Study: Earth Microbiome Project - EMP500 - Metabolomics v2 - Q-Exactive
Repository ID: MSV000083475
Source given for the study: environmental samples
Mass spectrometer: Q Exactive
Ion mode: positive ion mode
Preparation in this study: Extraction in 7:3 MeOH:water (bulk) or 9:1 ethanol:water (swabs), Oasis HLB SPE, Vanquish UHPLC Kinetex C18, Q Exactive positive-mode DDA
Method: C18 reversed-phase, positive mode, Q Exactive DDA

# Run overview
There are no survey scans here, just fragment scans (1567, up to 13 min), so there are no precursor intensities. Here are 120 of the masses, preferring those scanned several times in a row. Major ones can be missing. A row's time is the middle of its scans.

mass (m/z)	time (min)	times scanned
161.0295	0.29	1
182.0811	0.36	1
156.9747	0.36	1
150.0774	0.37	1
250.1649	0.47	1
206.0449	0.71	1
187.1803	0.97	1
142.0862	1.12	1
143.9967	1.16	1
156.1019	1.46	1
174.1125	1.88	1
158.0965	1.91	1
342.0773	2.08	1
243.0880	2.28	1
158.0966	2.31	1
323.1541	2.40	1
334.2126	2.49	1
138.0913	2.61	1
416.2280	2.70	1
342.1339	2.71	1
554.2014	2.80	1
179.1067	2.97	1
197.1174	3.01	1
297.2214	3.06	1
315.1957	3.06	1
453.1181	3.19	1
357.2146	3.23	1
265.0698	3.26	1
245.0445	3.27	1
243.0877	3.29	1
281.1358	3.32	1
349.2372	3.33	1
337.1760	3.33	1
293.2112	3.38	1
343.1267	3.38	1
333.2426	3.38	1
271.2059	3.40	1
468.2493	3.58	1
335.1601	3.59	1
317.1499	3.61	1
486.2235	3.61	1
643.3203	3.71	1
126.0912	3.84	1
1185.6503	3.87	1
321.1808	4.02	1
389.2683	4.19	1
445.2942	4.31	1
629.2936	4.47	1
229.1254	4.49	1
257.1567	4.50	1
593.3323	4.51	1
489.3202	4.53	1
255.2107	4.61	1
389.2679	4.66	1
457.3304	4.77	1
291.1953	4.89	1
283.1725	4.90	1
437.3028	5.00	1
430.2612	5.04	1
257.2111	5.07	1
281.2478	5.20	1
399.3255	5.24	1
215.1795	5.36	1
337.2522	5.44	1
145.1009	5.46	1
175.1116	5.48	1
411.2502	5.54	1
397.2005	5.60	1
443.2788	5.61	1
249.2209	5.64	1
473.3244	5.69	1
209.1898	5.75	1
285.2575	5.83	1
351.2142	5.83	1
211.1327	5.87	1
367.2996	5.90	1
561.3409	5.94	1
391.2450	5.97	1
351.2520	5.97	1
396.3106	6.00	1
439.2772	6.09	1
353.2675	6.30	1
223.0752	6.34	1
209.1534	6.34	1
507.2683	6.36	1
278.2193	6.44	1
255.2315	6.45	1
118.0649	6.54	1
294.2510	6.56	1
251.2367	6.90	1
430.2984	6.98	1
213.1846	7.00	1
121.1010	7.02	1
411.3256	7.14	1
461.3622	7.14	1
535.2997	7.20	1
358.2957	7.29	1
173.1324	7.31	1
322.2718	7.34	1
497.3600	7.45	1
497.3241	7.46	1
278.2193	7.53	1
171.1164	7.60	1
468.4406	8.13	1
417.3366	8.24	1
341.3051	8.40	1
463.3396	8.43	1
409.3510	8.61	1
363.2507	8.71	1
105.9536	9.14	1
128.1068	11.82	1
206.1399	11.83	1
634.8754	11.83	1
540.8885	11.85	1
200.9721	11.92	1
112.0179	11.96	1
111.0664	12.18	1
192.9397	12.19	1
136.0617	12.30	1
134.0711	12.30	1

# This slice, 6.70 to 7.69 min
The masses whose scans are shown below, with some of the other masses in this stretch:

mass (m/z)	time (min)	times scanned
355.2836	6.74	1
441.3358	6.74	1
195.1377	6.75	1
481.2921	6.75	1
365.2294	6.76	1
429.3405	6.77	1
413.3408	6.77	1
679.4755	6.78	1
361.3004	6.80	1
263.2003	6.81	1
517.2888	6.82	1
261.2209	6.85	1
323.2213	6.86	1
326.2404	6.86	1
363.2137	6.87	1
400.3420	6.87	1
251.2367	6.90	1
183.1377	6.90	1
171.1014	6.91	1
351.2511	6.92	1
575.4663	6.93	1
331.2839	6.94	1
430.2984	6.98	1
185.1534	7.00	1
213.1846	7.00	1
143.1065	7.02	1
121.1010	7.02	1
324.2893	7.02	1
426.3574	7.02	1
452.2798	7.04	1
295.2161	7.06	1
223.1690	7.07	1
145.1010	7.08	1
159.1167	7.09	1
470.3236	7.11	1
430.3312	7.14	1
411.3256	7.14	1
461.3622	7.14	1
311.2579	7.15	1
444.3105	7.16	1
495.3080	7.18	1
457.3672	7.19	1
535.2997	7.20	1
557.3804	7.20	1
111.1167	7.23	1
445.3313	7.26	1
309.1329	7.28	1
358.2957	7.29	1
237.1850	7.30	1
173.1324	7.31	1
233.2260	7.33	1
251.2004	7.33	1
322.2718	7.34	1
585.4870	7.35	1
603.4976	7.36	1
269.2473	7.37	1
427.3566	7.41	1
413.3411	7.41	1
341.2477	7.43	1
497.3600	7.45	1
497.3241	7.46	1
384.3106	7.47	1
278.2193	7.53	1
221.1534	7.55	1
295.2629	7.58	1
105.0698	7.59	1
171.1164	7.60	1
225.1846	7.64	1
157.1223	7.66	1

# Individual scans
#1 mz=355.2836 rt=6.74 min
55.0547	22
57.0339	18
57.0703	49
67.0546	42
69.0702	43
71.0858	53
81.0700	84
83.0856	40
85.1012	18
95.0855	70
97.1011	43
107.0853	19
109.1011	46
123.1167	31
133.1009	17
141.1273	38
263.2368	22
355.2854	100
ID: The ion is C21H39O4+. (p = 1.00)

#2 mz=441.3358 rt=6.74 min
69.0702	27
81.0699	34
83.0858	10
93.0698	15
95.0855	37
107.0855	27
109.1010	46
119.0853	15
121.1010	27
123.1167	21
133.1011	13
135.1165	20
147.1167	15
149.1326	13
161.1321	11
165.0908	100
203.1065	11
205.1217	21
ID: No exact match. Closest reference: 24-oxocholesterol (LMST01010133), CC(C)C(=O)CCC(C)C1CCC2C3CC=C4CC(O)CCC4(C)C3CCC12C ([M+H-H2O]+ 383.3308), shifted by +58.0055 (+C2H2O2). That gives C29H45O3+. The scaffold is a hypothesis.

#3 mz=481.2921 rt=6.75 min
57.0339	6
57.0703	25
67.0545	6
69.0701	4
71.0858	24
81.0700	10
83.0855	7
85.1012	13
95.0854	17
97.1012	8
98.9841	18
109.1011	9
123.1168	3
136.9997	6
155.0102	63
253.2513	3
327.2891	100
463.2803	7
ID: The ion is C28H42NaO5+. This ion alone may not settle the call. (p = 0.92)

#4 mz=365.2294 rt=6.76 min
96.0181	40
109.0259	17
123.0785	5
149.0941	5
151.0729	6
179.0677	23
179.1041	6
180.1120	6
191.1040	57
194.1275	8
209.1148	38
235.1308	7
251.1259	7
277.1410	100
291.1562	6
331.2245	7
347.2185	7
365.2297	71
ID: C19H34NaO5+; most likely C19H34O5 as [M+Na]+. No structure assigned. This scan alone may not settle the call. (p = 0.89)

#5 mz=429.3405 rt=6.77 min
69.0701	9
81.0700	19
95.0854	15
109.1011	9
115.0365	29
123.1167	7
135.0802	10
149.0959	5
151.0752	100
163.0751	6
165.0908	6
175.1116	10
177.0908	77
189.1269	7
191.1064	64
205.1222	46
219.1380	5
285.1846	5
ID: Small ions: 151.0752 C9H11O2+, 135.0802 C9H11O+, 109.1011 C8H13+, 95.0854 C7H11+, 81.0700 C6H9+. Tentative formulas, best first: C25H49O3S+ 0.10.

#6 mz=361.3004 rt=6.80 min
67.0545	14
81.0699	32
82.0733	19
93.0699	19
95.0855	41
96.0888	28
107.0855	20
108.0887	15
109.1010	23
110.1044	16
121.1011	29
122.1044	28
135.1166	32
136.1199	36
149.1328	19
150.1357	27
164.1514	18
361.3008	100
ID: Small ions: 149.1328 C11H17+, 109.1010 C8H13+, 107.0855 C8H11+, 95.0855 C7H11+, 81.0699 C6H9+.

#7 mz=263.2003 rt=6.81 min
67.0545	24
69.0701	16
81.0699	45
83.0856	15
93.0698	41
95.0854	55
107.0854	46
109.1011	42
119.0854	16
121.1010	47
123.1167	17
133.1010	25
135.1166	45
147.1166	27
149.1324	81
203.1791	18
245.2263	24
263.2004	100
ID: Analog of b-Caryophyllene oxide (C=C1CCC2OC2(C)CCC2C1CC2(C)C); mass difference +42.0106, +C2H2O. Likely C17H26O2, observed as [M+H]+. Most simply an acetyl group added, position undetermined. The link is tentative.

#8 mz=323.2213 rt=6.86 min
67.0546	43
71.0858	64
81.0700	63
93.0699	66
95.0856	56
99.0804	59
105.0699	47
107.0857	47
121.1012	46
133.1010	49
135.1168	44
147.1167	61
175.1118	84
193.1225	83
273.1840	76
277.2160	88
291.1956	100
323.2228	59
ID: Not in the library, but it fragments like FA 18:3;O offset by +27.9949 = +CO. Likely C19H30O4, observed as [M+H]+. The scaffold is a hypothesis.

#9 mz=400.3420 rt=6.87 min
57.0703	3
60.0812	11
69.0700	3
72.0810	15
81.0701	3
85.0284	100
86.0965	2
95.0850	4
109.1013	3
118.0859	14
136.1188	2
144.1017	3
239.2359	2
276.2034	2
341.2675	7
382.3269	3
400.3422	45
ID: CAR 16:0, C23H45NO4, [M+H]+; acylcarnitine by its class-specific fragments.

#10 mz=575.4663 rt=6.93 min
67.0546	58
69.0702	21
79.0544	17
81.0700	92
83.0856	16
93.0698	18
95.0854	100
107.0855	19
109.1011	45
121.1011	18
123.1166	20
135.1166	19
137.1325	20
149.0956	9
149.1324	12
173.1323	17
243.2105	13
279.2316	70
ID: Best ion formula, uncertain: C36H63O5+. This ion alone may not settle the call. (p = 0.83)

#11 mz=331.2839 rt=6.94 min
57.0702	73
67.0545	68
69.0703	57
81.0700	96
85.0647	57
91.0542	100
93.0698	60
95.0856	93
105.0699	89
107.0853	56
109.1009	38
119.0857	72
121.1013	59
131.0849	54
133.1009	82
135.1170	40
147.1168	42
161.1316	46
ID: C19H39O4+; most likely C19H38O4 as [M+H]+. No structure assigned. (p = 0.91)

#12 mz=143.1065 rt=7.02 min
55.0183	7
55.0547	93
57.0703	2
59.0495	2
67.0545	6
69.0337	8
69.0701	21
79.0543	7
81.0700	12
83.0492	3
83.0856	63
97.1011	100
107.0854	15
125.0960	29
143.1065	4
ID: Mass differences fit H2O to 125.0960, 2 H2O to 107.0854, CH2O2 to 97.1011, C2H4O2 to 83.0856. Tentatively gamma-Octanolactone, CCCCC1CCC(=O)O1 or a related isomer (C8H14O2, [M+H]+). (p = 0.67).
Possible structures for C8H14O2 [M+H]+ (probability):
  0.49 gamma-Octanolactone, CCCCC1CCC(=O)O1
  0.17 CCCC1CCCC(=O)O1
  0.34 other

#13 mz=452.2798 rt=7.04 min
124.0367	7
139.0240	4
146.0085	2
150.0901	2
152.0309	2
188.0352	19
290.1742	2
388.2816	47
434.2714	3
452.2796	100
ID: C23H43NNaO4S+; most likely C23H43NO4S as [M+Na]+. No structure assigned. (p = 0.95)

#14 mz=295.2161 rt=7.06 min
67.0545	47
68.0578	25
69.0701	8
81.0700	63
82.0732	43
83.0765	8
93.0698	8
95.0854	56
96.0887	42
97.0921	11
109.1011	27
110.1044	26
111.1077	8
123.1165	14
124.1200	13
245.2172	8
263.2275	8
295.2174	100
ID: Small ions: 123.1165 C9H15+, 109.1011 C8H13+, 95.0854 C7H11+, 81.0700 C6H9+, 67.0545 C5H7+. Tentative formulas, best first: C20H27N2+ 0.13.

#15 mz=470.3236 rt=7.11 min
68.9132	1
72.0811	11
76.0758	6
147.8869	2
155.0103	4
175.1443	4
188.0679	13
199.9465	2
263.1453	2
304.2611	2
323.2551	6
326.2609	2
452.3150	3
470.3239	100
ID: C27H45NNaO4+; most likely C27H45NO4 as [M+Na]+. No structure assigned. This ion alone may not settle the call. (p = 0.91)

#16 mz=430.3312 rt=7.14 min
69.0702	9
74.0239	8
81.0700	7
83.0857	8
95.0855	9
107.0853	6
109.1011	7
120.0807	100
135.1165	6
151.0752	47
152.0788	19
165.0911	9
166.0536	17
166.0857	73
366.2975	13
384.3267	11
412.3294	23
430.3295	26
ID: [M+H]+ of C27H43NO3. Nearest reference: FA 18:1 amide of phenylalanine; the fit is partial.

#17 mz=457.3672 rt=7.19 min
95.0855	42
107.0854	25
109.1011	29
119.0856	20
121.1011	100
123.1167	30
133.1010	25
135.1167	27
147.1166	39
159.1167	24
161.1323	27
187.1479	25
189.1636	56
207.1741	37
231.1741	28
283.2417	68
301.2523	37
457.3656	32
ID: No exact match. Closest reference: 22-Hydoxy-2-hopen-1-one, CC(C)(O)C1CCC2(C)C1CCC1(C)C2CCC2C3(C)C(=O)C=CC(C)(C)C3CCC21C ([M+H]+ 441.3727), shifted by +15.9949 (+O). So [M+H]+ of C30H48O3. The scaffold is a hypothesis.

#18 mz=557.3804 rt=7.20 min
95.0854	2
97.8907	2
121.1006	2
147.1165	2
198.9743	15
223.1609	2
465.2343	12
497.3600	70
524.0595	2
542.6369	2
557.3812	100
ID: Mass differences fit C2H4O2 to 497.3600. Best ion formula, uncertain: C32H54NaO6+. (p = 0.84).
Possible structures for C32H54O6 [M+Na]+ (probability):
  0.16 Concentricol D, CC(=O)OCC(C)=CCCC1(C)C2CCC(C)(O2)C1CCC=C(C)CCC(O)C(C)(O)CCC=C(C)CO
  0.12 CC(=O)OC1CC2C3(C)CCC(O)C(C)(C)C3CCC2(C)C2(C)CCC(O)(C3(C)CCC(C(C)(C)O)O3)C12
  0.72 other

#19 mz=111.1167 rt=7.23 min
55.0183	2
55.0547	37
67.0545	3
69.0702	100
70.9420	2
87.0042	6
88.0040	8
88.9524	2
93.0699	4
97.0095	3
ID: Mass differences fit C3H6 to 69.0702, C4H8 to 55.0547. C8H15+; most likely C8H16O as [M+H-H2O]+. No structure assigned. This scan alone may not settle the call. (p = 0.85).
Possible structures for C8H16O [M+H-H2O]+ (probability):
  0.22 1-Octen-3-ol, C=CC(O)CCCCC
  0.78 other

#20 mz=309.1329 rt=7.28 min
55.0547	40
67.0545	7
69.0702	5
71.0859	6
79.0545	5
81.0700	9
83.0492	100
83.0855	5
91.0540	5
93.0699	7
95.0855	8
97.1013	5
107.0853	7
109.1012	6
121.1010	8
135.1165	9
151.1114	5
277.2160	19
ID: Best ion formula, uncertain: C16H21O6+. (p = 0.87)

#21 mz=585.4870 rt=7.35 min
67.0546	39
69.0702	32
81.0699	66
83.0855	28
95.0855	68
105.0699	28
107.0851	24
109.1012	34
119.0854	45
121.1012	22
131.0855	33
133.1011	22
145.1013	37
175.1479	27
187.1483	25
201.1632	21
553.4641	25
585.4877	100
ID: The ion is C38H65O4+. (p = 0.96)

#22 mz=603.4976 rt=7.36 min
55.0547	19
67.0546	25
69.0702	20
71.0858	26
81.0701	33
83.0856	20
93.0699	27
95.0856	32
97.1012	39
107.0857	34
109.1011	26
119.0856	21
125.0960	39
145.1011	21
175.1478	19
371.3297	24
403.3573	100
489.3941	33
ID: The ion is C38H67O5+. (p = 0.90)

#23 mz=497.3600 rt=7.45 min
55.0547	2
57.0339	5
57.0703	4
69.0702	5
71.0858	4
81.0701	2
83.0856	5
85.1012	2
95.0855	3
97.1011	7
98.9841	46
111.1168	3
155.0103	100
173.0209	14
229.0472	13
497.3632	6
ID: The ion is C30H50NaO4+. This ion alone may not settle the call. (p = 0.94)

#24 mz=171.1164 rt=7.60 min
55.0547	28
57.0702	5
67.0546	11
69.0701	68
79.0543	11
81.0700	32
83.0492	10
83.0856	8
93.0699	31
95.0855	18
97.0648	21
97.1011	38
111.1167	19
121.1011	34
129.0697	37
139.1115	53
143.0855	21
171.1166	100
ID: Mass differences fit C2H4 to 143.0855, C3H6 to 129.0697, C6H6 to 93.0699. Best ion formula, uncertain: C13H15+. (p = 0.77)

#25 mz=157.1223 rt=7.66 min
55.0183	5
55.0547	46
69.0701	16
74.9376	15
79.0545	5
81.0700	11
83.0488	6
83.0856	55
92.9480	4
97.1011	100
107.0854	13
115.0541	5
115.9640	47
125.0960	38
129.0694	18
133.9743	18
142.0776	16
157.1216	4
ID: Mass differences fit CH4O to 125.0960, C2H4O2 to 97.1011. Best ion formula, uncertain: C9H17O2+. (p = 0.74)

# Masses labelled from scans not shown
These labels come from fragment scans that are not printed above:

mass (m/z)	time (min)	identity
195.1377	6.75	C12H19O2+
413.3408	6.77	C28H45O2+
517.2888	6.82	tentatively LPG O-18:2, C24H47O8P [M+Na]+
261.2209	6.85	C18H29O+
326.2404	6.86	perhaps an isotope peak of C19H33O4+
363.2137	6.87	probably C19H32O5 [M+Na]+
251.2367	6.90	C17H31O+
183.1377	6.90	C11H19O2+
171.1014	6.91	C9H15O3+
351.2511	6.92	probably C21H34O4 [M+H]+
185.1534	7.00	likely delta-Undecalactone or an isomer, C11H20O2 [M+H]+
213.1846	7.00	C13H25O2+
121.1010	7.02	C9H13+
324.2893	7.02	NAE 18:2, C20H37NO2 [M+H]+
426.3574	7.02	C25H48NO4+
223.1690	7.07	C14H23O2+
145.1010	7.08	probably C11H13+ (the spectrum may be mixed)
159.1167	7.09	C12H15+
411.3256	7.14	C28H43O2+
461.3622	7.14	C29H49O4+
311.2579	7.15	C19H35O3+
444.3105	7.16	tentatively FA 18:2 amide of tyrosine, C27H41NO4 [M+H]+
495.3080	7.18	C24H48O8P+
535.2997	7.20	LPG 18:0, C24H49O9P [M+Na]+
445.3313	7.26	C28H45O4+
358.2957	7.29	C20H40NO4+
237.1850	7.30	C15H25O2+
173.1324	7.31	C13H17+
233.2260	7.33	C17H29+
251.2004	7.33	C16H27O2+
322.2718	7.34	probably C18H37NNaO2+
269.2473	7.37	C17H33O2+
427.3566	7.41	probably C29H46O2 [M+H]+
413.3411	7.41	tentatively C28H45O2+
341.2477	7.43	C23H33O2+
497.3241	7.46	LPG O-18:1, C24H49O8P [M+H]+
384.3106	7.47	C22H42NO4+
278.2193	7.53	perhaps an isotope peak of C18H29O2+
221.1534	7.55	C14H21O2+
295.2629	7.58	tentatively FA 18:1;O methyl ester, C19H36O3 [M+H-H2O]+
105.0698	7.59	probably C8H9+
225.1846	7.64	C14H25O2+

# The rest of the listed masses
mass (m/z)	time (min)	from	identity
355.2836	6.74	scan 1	C21H39O4+
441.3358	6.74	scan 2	C29H45O3+
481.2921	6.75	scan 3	probably C28H42NaO5+
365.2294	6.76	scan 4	probably C19H34O5 [M+Na]+
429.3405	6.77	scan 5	no label
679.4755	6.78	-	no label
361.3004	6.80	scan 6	no label
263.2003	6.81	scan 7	probably C17H26O2 [M+H]+
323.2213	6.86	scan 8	probably C19H30O4 [M+H]+
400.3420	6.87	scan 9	CAR 16:0, C23H45NO4 [M+H]+
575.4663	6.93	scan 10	tentatively C36H63O5+
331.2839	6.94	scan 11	probably C19H38O4 [M+H]+
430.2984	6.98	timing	probably [M+H]+ of the molecule that gives 452.2798 (C23H43NO4S)
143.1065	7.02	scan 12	tentatively gamma-Octanolactone or an isomer, C8H14O2 [M+H]+
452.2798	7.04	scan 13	probably C23H43NO4S [M+Na]+
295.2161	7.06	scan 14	no label
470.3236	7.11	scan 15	probably C27H45NO4 [M+Na]+
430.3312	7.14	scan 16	tentatively FA 18:1 amide of phenylalanine or an isomer, C27H43NO3 [M+H]+
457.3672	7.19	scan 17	probably C30H48O3 [M+H]+
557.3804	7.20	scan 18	tentatively C32H54NaO6+
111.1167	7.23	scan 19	probably C8H16O [M+H-H2O]+
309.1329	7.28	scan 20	tentatively C16H21O6+
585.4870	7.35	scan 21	C38H65O4+
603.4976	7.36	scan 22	C38H67O5+
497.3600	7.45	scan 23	probably C30H50NaO4+
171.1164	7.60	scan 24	tentatively C13H15+
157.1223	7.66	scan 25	tentatively C9H17O2+

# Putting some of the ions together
- At 7.04 min, 2 masses probably come from one molecule, C23H43NO4S: 452.2798 [M+Na]+ and 430.2984 [M+H]+.